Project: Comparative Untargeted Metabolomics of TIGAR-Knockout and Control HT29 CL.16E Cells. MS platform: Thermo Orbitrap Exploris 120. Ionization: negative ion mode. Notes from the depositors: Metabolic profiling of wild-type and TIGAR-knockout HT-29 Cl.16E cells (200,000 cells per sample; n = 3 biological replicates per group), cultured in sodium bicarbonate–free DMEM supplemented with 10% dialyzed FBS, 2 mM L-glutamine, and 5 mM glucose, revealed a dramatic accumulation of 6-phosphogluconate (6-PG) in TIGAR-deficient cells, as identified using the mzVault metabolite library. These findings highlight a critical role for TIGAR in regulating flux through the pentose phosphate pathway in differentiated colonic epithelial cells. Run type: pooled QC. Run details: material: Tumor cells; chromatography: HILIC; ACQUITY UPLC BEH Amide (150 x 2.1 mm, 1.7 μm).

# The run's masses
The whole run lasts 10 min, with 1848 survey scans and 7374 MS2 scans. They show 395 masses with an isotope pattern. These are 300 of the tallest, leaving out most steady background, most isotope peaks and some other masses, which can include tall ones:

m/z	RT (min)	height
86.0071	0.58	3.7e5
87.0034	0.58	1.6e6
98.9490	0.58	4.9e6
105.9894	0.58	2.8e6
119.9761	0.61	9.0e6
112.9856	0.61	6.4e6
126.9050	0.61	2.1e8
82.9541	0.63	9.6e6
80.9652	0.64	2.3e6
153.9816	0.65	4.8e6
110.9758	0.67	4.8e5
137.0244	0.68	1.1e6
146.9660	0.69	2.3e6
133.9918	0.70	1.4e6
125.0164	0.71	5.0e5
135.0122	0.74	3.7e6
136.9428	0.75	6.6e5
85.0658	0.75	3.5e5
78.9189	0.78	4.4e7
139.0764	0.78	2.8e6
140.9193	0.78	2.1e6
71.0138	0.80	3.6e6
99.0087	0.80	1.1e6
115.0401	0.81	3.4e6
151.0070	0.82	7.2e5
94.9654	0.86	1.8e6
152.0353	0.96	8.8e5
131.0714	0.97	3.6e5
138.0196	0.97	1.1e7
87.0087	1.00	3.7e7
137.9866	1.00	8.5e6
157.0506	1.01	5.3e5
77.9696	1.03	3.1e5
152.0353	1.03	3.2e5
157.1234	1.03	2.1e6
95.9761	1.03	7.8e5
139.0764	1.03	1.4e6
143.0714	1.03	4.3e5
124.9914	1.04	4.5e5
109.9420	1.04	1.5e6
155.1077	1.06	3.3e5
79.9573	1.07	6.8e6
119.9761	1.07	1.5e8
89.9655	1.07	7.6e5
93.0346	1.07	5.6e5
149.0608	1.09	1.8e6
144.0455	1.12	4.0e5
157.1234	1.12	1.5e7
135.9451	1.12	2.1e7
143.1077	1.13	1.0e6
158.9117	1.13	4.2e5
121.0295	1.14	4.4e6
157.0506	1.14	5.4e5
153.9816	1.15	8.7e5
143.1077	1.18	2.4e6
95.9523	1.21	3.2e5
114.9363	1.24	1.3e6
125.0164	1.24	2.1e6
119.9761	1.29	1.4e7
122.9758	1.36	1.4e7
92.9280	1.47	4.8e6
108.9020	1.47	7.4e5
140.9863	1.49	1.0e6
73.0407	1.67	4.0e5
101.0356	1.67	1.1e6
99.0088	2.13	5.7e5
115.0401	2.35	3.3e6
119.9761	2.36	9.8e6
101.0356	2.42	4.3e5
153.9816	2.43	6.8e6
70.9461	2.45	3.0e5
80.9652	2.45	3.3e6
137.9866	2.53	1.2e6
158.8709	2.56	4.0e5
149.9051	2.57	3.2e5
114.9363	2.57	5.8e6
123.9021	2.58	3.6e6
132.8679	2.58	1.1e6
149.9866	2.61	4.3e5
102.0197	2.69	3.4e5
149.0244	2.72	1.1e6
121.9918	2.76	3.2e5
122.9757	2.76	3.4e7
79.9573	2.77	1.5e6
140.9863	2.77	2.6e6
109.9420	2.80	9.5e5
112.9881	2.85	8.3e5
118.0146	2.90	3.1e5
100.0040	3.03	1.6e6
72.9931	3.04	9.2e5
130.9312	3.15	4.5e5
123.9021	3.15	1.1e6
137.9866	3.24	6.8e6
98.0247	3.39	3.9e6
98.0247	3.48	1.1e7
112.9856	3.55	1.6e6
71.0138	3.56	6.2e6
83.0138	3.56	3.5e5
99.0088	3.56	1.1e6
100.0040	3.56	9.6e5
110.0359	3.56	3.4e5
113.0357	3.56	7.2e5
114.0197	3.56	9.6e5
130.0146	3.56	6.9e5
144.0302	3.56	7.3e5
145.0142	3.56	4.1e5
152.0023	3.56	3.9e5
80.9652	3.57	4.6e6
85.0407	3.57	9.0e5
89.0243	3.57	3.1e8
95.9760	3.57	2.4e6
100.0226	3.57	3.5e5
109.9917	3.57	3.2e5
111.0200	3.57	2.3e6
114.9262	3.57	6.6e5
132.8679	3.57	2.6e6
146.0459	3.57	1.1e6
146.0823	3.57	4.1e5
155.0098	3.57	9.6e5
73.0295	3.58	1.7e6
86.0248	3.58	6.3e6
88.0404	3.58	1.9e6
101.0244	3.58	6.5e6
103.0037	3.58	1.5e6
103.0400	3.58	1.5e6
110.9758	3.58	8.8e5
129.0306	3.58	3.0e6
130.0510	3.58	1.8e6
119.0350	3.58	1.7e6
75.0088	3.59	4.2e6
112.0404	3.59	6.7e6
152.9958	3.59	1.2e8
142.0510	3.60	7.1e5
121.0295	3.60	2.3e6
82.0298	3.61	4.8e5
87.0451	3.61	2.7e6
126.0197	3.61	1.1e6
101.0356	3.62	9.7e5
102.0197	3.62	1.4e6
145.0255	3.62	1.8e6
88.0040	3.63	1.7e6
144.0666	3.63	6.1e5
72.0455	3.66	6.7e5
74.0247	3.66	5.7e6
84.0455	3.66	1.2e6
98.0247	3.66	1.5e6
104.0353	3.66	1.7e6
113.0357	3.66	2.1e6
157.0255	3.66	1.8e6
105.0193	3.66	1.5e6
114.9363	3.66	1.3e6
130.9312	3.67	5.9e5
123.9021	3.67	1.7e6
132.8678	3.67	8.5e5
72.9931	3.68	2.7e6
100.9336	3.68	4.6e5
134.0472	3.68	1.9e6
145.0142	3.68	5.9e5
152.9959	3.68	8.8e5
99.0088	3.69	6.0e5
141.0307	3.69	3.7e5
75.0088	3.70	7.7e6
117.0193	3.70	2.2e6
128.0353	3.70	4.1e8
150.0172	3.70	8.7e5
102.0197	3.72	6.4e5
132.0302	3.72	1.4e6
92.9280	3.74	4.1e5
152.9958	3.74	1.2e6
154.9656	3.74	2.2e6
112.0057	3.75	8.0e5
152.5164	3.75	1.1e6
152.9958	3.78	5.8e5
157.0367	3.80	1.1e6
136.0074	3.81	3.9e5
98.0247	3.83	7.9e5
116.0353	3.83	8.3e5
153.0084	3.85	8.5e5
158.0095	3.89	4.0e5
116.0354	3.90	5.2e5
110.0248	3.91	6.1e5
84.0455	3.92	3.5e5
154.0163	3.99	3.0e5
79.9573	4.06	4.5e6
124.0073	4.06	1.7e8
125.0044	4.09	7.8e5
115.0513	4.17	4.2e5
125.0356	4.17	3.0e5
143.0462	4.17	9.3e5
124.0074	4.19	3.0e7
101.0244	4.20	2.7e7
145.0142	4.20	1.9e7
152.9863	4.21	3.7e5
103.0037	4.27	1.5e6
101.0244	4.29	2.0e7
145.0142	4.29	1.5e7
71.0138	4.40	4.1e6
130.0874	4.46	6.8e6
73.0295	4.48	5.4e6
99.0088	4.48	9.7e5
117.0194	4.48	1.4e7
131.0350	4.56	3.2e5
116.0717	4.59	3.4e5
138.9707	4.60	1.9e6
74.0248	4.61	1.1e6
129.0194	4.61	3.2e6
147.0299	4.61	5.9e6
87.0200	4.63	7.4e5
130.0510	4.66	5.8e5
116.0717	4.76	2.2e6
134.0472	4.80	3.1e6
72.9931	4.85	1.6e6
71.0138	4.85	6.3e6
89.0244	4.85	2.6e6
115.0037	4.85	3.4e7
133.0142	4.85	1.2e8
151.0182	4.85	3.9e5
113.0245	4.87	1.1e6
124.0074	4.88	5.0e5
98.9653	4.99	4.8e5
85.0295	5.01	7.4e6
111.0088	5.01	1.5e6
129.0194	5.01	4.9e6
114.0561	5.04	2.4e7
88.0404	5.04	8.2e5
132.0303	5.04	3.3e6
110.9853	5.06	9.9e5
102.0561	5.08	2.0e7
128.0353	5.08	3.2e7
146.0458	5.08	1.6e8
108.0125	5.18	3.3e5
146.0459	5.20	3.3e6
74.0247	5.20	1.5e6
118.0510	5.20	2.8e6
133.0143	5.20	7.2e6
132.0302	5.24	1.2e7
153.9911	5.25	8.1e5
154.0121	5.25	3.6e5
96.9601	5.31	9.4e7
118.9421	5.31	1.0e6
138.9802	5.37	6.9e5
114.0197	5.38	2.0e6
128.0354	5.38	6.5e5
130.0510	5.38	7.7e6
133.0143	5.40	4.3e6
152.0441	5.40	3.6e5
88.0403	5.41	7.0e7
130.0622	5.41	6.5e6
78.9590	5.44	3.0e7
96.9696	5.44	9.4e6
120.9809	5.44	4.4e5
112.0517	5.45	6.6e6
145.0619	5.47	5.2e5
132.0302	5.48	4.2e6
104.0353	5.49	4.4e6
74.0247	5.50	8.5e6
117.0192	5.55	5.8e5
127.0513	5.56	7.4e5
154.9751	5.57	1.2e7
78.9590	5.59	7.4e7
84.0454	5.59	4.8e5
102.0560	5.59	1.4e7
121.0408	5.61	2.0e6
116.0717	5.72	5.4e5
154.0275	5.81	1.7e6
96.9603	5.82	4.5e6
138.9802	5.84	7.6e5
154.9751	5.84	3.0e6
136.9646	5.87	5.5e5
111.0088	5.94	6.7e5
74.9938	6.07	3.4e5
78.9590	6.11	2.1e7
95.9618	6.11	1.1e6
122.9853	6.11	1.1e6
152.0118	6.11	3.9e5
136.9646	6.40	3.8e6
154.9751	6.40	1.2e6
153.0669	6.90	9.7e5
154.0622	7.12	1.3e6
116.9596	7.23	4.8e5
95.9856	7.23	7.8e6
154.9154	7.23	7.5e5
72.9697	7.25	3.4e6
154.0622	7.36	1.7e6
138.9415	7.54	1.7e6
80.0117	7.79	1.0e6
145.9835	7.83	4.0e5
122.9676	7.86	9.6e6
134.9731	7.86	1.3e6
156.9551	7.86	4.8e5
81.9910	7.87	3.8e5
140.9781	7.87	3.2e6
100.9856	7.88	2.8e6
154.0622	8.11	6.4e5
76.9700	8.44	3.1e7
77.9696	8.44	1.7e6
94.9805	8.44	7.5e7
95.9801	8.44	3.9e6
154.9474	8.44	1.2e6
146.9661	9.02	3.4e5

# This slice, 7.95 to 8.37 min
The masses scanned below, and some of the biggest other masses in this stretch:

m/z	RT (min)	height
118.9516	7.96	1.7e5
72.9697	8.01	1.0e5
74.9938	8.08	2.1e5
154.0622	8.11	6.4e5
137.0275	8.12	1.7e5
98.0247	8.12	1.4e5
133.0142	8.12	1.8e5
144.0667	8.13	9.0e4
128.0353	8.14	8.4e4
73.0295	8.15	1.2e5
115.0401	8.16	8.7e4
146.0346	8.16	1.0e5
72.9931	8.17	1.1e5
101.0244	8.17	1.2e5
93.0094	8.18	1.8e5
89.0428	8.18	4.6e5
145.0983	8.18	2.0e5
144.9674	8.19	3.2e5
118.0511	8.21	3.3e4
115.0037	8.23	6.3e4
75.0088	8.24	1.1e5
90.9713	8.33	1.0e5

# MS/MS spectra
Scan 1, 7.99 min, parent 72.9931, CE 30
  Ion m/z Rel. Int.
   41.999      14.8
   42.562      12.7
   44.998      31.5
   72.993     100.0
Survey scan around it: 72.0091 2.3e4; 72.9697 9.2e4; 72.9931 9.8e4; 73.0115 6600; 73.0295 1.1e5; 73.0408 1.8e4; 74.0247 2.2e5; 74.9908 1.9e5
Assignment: Ion formula C2HO3-; adduct and structure open. The spectrum may be mixed.
Peak assignments:
72.993 precursor
44.998 CHO2- (CO lost)
Structure candidates for C2H2O3 [M-H]-, most likely first:
15% glyoxylate, O=CC(=O)O
85% something else

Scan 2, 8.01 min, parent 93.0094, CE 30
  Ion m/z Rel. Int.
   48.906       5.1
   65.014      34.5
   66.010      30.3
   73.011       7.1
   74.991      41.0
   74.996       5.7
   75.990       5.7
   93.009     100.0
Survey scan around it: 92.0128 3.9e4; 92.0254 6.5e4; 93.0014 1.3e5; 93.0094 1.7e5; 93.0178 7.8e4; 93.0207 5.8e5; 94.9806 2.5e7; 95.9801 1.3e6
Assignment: Ion C4HN2O-, likely [M-H]- of C4H2N2O; structure open. The spectrum may be mixed.

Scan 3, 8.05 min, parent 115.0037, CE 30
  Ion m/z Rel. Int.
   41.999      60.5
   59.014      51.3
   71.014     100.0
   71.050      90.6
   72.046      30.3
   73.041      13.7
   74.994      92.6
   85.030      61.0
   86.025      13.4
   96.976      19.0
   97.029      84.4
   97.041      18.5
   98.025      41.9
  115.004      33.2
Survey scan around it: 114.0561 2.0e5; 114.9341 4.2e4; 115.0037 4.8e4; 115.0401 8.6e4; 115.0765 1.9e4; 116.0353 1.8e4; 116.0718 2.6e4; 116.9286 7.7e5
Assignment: Ion formula C4H3O4-; adduct and structure open. The spectrum may be mixed.

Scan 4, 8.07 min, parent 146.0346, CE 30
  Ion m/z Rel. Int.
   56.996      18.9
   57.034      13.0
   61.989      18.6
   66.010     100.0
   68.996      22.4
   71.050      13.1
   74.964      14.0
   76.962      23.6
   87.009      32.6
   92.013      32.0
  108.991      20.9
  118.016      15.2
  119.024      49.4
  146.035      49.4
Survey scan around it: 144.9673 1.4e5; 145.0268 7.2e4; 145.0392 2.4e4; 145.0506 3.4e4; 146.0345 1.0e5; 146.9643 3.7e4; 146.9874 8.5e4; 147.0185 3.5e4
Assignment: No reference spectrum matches. No formula scored well. Losses from the precursor: HCN to 119.024. Fragments with one fitting formula: 87.009 C3H3O3-.

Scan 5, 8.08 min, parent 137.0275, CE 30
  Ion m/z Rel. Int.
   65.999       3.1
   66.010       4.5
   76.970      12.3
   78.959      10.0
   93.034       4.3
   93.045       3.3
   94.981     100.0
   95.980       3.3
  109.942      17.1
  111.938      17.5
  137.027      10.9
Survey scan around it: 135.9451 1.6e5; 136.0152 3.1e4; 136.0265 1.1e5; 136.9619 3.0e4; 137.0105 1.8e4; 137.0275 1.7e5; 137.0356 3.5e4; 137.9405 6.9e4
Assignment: Likely inorganic or metal-containing ion.

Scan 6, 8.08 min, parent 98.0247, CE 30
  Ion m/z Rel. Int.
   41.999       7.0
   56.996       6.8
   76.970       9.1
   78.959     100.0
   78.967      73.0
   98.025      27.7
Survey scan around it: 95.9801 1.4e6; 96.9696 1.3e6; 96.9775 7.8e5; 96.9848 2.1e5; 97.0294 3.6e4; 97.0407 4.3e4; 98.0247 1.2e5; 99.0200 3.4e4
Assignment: Tentative composition C4H4NO2-.

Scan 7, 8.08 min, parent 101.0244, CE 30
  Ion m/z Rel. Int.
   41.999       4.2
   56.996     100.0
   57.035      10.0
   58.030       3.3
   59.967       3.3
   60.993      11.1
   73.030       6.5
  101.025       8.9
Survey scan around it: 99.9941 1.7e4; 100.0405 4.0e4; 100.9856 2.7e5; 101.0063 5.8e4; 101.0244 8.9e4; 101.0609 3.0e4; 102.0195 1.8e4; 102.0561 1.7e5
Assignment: Ion formula C4H5O3-; adduct and structure open. Much of the strong signal is not assigned to this ion. The spectrum may be mixed.

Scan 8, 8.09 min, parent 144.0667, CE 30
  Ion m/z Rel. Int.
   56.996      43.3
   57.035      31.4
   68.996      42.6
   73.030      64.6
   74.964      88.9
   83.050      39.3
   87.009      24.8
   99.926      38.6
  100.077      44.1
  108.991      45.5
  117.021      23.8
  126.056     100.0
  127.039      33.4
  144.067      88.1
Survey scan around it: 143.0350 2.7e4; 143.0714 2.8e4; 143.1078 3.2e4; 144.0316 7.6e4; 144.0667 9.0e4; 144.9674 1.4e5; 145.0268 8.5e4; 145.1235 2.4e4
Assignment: Ion C6H10NO3-, likely [M-H]- of C6H11NO3; structure open. The spectrum may be mixed.
Peak assignments:
144.067 precursor
127.039 C6H7O3- (NH3 lost)
126.056 C6H8NO2- (H2O lost)
100.077 C5H10NO- (CO2 lost)
87.009 C3H3O3- (C3H7N lost)
83.050 C5H7O- (CH3NO2 lost)
73.030 C3H5O2- (C3H5NO lost)
57.035 C3H5O- (C3H5NO2 lost)
Structure candidates for C6H11NO3 [M-H]-, most likely first:
15% Allysine, NC(CCCC=O)C(=O)O
8% 3-amino-2-methyl-4-oxopentanoic acid, CC(=O)C(N)C(C)C(=O)O
6% 5-oxo-norleucine, CC(=O)CCC(N)C(=O)O
3% 5-amino-4-oxohexanoic acid, CC(N)C(=O)CCC(=O)O
68% something else

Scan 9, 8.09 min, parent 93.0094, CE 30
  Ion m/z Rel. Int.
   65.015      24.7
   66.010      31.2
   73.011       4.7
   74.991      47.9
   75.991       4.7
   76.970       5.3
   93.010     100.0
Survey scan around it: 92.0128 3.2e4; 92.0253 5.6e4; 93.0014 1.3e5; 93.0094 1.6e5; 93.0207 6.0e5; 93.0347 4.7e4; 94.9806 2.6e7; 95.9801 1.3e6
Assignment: Ion C4HN2O-, likely [M-H]- of C4H2N2O; structure open. The spectrum may be mixed.

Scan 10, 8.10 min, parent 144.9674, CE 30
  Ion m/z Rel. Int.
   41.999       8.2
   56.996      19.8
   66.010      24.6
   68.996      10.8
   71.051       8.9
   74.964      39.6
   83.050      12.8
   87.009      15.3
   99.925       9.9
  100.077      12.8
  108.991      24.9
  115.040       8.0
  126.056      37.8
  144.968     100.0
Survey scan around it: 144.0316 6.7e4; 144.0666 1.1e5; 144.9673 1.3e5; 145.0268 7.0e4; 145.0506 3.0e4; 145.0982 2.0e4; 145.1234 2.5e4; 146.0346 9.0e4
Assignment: Ion C3HClF3O-, likely [M-H]- of C3H2ClF3O; structure open. The spectrum may be mixed.

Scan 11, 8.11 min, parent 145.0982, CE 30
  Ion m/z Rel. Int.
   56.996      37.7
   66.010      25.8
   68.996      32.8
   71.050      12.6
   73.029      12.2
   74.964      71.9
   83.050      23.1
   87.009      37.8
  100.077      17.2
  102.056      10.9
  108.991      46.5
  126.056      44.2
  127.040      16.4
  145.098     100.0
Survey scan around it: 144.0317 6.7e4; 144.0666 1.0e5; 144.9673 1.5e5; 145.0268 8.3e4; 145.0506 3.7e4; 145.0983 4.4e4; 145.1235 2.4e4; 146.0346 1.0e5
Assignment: Tentative composition C6H13N2O2-. The spectrum may be mixed.

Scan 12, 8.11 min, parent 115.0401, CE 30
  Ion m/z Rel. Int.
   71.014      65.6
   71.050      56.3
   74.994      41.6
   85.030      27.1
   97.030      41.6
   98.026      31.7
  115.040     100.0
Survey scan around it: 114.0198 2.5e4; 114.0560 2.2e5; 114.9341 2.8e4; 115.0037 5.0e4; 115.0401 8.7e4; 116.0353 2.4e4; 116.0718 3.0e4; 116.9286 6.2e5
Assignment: Ion C5H7O3-, likely [M-H]- of C5H8O3; structure open. The spectrum may be mixed.
Peak assignments:
115.040 precursor
97.030 C5H5O2- (H2O lost)
85.030 C4H5O2- (CH2O lost)
71.050 C4H7O- (CO2 lost)
71.014 C3H3O2- (C2H4O lost)

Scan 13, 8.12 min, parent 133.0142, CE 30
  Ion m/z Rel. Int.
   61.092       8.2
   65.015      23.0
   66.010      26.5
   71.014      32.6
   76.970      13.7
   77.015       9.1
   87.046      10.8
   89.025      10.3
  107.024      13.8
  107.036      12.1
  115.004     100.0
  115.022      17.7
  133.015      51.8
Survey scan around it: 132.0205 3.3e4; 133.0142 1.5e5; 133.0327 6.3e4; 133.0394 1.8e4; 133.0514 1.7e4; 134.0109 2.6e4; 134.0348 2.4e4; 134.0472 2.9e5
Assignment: Ion formula C4H5O5-; adduct and structure open.
Peak assignments:
133.015 precursor
115.004 C4H3O4- (H2O lost)
89.025 C3H5O3- (CO2 lost)
71.014 C3H3O2- (CH2O3 lost)

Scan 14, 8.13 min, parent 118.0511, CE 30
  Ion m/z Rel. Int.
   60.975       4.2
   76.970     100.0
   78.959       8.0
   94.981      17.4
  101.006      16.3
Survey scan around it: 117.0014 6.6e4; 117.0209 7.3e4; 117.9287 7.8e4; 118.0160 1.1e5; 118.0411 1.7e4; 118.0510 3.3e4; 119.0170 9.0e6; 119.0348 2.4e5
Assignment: Tentative composition C4H8NO3-. Much of the strong signal is not assigned to this ion. The spectrum may be mixed.

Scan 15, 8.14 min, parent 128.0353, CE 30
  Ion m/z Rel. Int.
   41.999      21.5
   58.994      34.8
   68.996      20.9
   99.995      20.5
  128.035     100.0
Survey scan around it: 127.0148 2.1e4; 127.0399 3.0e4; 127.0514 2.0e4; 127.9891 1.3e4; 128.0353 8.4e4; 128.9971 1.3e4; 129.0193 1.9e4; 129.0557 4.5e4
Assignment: Tentative composition C5H6NO3-.

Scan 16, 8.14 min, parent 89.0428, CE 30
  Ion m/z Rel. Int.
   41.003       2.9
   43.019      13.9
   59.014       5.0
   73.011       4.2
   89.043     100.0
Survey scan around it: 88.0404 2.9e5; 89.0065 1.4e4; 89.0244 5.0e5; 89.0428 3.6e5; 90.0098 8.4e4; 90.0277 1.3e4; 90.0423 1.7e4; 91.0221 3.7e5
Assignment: Tentative composition C4H9S-. The spectrum may be mixed.

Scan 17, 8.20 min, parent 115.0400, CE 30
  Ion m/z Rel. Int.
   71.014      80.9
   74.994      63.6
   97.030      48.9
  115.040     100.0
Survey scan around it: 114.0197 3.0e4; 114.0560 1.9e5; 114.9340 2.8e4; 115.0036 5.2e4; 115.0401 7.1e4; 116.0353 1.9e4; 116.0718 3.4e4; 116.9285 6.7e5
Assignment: Ion C5H7O3-, likely [M-H]- of C5H8O3; structure open. The spectrum may be mixed.
Peak assignments:
115.040 precursor
97.030 C5H5O2- (H2O lost)
71.014 C3H3O2- (C2H4O lost)
Structure candidates for C5H8O3 [M-H]-, most likely first:
7% 4-hydroxy-2-oxopentanal, CC(O)CC(=O)C=O (in silico)
4% 4-hydroxy-3-methylbut-2-enoic acid, CC(=CC(=O)O)CO
89% something else

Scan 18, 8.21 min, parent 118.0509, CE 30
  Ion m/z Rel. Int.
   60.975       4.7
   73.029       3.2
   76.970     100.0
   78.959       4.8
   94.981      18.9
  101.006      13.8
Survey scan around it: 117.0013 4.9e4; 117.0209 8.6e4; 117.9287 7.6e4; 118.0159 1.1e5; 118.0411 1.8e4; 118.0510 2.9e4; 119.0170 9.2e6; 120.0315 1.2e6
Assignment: Tentative composition C4H8NO3-. Much of the strong signal is not assigned to this ion. The spectrum may be mixed.

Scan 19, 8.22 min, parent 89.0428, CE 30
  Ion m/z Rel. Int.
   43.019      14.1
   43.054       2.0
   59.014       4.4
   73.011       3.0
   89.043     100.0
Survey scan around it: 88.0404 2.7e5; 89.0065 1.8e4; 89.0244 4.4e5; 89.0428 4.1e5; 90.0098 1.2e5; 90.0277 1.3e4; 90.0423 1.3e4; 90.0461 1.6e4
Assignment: Tentative composition C4H9S-. The spectrum may be mixed.

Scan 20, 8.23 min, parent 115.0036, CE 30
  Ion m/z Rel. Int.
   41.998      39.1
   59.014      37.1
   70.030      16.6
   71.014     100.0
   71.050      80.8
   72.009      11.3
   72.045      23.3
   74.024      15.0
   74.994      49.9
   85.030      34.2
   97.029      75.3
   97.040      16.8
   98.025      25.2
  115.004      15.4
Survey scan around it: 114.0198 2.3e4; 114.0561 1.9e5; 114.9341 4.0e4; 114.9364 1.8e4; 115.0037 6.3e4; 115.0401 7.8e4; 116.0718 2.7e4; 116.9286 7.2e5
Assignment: Ion formula C4H3O4-; adduct and structure open. The spectrum may be mixed.

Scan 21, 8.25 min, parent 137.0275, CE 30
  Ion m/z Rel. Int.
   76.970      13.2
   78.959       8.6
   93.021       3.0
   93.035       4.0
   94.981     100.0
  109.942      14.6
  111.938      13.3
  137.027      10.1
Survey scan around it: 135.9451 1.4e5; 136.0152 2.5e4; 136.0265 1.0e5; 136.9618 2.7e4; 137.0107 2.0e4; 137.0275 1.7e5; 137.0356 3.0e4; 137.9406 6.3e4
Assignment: Likely inorganic or metal-containing ion.

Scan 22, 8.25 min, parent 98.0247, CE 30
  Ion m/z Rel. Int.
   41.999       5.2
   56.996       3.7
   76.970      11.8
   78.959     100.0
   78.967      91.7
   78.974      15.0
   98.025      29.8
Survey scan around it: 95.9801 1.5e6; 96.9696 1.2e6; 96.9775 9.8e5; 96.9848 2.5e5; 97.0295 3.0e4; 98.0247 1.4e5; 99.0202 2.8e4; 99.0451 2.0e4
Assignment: Tentative composition C4H4NO2-.

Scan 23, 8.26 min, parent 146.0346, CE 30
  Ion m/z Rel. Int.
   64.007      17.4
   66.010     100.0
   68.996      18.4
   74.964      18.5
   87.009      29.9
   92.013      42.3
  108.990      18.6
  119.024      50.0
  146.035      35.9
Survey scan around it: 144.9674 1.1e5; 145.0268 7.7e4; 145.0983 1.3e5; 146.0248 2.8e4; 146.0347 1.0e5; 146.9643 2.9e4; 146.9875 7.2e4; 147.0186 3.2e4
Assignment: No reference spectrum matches. No formula scored well. Losses from the precursor: HCN to 119.024. Fragments with one fitting formula: 87.009 C3H3O3-.

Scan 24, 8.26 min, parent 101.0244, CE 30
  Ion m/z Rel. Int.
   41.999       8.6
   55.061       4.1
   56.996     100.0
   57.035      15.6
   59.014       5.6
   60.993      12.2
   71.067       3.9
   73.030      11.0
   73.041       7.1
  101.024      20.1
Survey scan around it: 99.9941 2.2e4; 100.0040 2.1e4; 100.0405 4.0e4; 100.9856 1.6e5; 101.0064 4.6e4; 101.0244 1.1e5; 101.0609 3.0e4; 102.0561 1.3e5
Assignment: Ion formula C4H5O3-; adduct and structure open. Much of the strong signal is not assigned to this ion. The spectrum may be mixed.

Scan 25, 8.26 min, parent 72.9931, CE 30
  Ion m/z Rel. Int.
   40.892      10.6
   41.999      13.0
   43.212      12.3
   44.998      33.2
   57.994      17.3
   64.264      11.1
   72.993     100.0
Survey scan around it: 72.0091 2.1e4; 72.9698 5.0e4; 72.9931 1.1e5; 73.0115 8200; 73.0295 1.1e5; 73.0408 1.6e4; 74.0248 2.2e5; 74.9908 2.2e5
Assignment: Ion C2HO3-, likely [M-H]- of C2H2O3; structure open. The spectrum may be mixed.

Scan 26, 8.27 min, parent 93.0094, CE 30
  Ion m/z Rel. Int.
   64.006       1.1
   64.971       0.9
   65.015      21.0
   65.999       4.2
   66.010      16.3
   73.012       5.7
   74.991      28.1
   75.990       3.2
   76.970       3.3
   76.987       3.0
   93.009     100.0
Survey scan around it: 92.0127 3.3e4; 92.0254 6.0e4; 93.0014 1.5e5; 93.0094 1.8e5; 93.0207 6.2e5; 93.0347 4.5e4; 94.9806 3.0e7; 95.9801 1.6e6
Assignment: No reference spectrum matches. No formula scored well. Losses from the precursor: CO to 65.015. The spectrum may be mixed.

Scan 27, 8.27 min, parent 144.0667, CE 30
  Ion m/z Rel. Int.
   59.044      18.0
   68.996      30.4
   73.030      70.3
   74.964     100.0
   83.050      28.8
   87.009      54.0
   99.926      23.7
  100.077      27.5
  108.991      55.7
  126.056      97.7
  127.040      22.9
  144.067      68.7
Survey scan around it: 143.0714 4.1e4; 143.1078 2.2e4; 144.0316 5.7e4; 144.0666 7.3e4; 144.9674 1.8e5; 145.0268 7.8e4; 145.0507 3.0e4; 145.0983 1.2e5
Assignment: Ion formula C6H10NO3-; adduct and structure open. The spectrum may be mixed.
Peak assignments:
144.067 precursor
127.040 C6H7O3- (NH3 lost)
126.056 C6H8NO2- (H2O lost)
100.077 C5H10NO- (CO2 lost)
87.009 C3H3O3- (C3H7N lost)
83.050 C5H7O- (CH3NO2 lost)
73.030 C3H5O2- (C3H5NO lost)

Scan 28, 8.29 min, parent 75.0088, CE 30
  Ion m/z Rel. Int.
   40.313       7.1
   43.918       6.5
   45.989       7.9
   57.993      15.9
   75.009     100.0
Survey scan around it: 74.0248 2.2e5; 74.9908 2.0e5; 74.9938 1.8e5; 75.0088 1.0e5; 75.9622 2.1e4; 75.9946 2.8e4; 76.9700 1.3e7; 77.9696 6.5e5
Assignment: Tentative composition C2H3O3-. The spectrum may be mixed.

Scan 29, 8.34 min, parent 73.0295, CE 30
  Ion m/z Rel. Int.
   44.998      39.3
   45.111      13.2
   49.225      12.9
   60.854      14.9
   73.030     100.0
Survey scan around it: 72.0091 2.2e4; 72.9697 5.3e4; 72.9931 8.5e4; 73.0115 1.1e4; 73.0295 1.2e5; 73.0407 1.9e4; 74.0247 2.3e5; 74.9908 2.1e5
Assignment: Ion formula C3H5O2-; adduct and structure open. A better scan would help confirm this. The spectrum may be mixed.

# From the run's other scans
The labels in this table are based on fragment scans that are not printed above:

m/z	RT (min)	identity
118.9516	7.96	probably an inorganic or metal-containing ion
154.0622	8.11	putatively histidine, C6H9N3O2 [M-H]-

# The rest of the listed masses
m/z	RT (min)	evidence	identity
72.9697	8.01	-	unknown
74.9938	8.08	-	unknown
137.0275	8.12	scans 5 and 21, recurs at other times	probably an inorganic or metal-containing ion (perhaps background, or a peak's tail)
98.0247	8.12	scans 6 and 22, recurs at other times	tentatively C4H4NO2- (perhaps background, or a peak's tail)
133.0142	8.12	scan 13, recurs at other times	C4H5O5- (perhaps background, or a peak's tail)
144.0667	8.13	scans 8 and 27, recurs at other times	probably C6H11NO3 [M-H]- (the spectrum may be mixed) (perhaps background, or a peak's tail)
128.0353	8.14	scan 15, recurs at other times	tentatively C5H6NO3- (perhaps background, or a peak's tail)
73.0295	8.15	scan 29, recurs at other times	probably C3H5O2- (the spectrum may be mixed) (perhaps background, or a peak's tail)
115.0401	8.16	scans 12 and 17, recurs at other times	probably C5H8O3 [M-H]- (the spectrum may be mixed) (perhaps background, or a peak's tail)
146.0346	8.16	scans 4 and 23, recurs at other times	unknown (perhaps background, or a peak's tail)
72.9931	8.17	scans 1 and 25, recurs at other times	probably C2H2O3 [M-H]- (the spectrum may be mixed) (perhaps background, or a peak's tail)
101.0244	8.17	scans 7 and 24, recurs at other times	probably C4H5O3- (the spectrum may be mixed) (perhaps background, or a peak's tail)
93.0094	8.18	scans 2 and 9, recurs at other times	probably C4H2N2O [M-H]- (the spectrum may be mixed) (perhaps background, or a peak's tail)
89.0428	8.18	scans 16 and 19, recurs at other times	tentatively C4H9S- (the spectrum may be mixed) (perhaps background, or a peak's tail)
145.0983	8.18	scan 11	tentatively C6H13N2O2- (the spectrum may be mixed)
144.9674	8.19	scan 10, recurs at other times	probably C3H2ClF3O [M-H]- (the spectrum may be mixed) (perhaps background, or a peak's tail)
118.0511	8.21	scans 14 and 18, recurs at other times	tentatively C4H8NO3- (the spectrum may be mixed) (perhaps background, or a peak's tail)
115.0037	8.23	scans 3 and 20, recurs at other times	probably C4H3O4- (the spectrum may be mixed) (perhaps background, or a peak's tail)
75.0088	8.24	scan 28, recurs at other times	tentatively C2H3O3- (the spectrum may be mixed) (perhaps background, or a peak's tail)
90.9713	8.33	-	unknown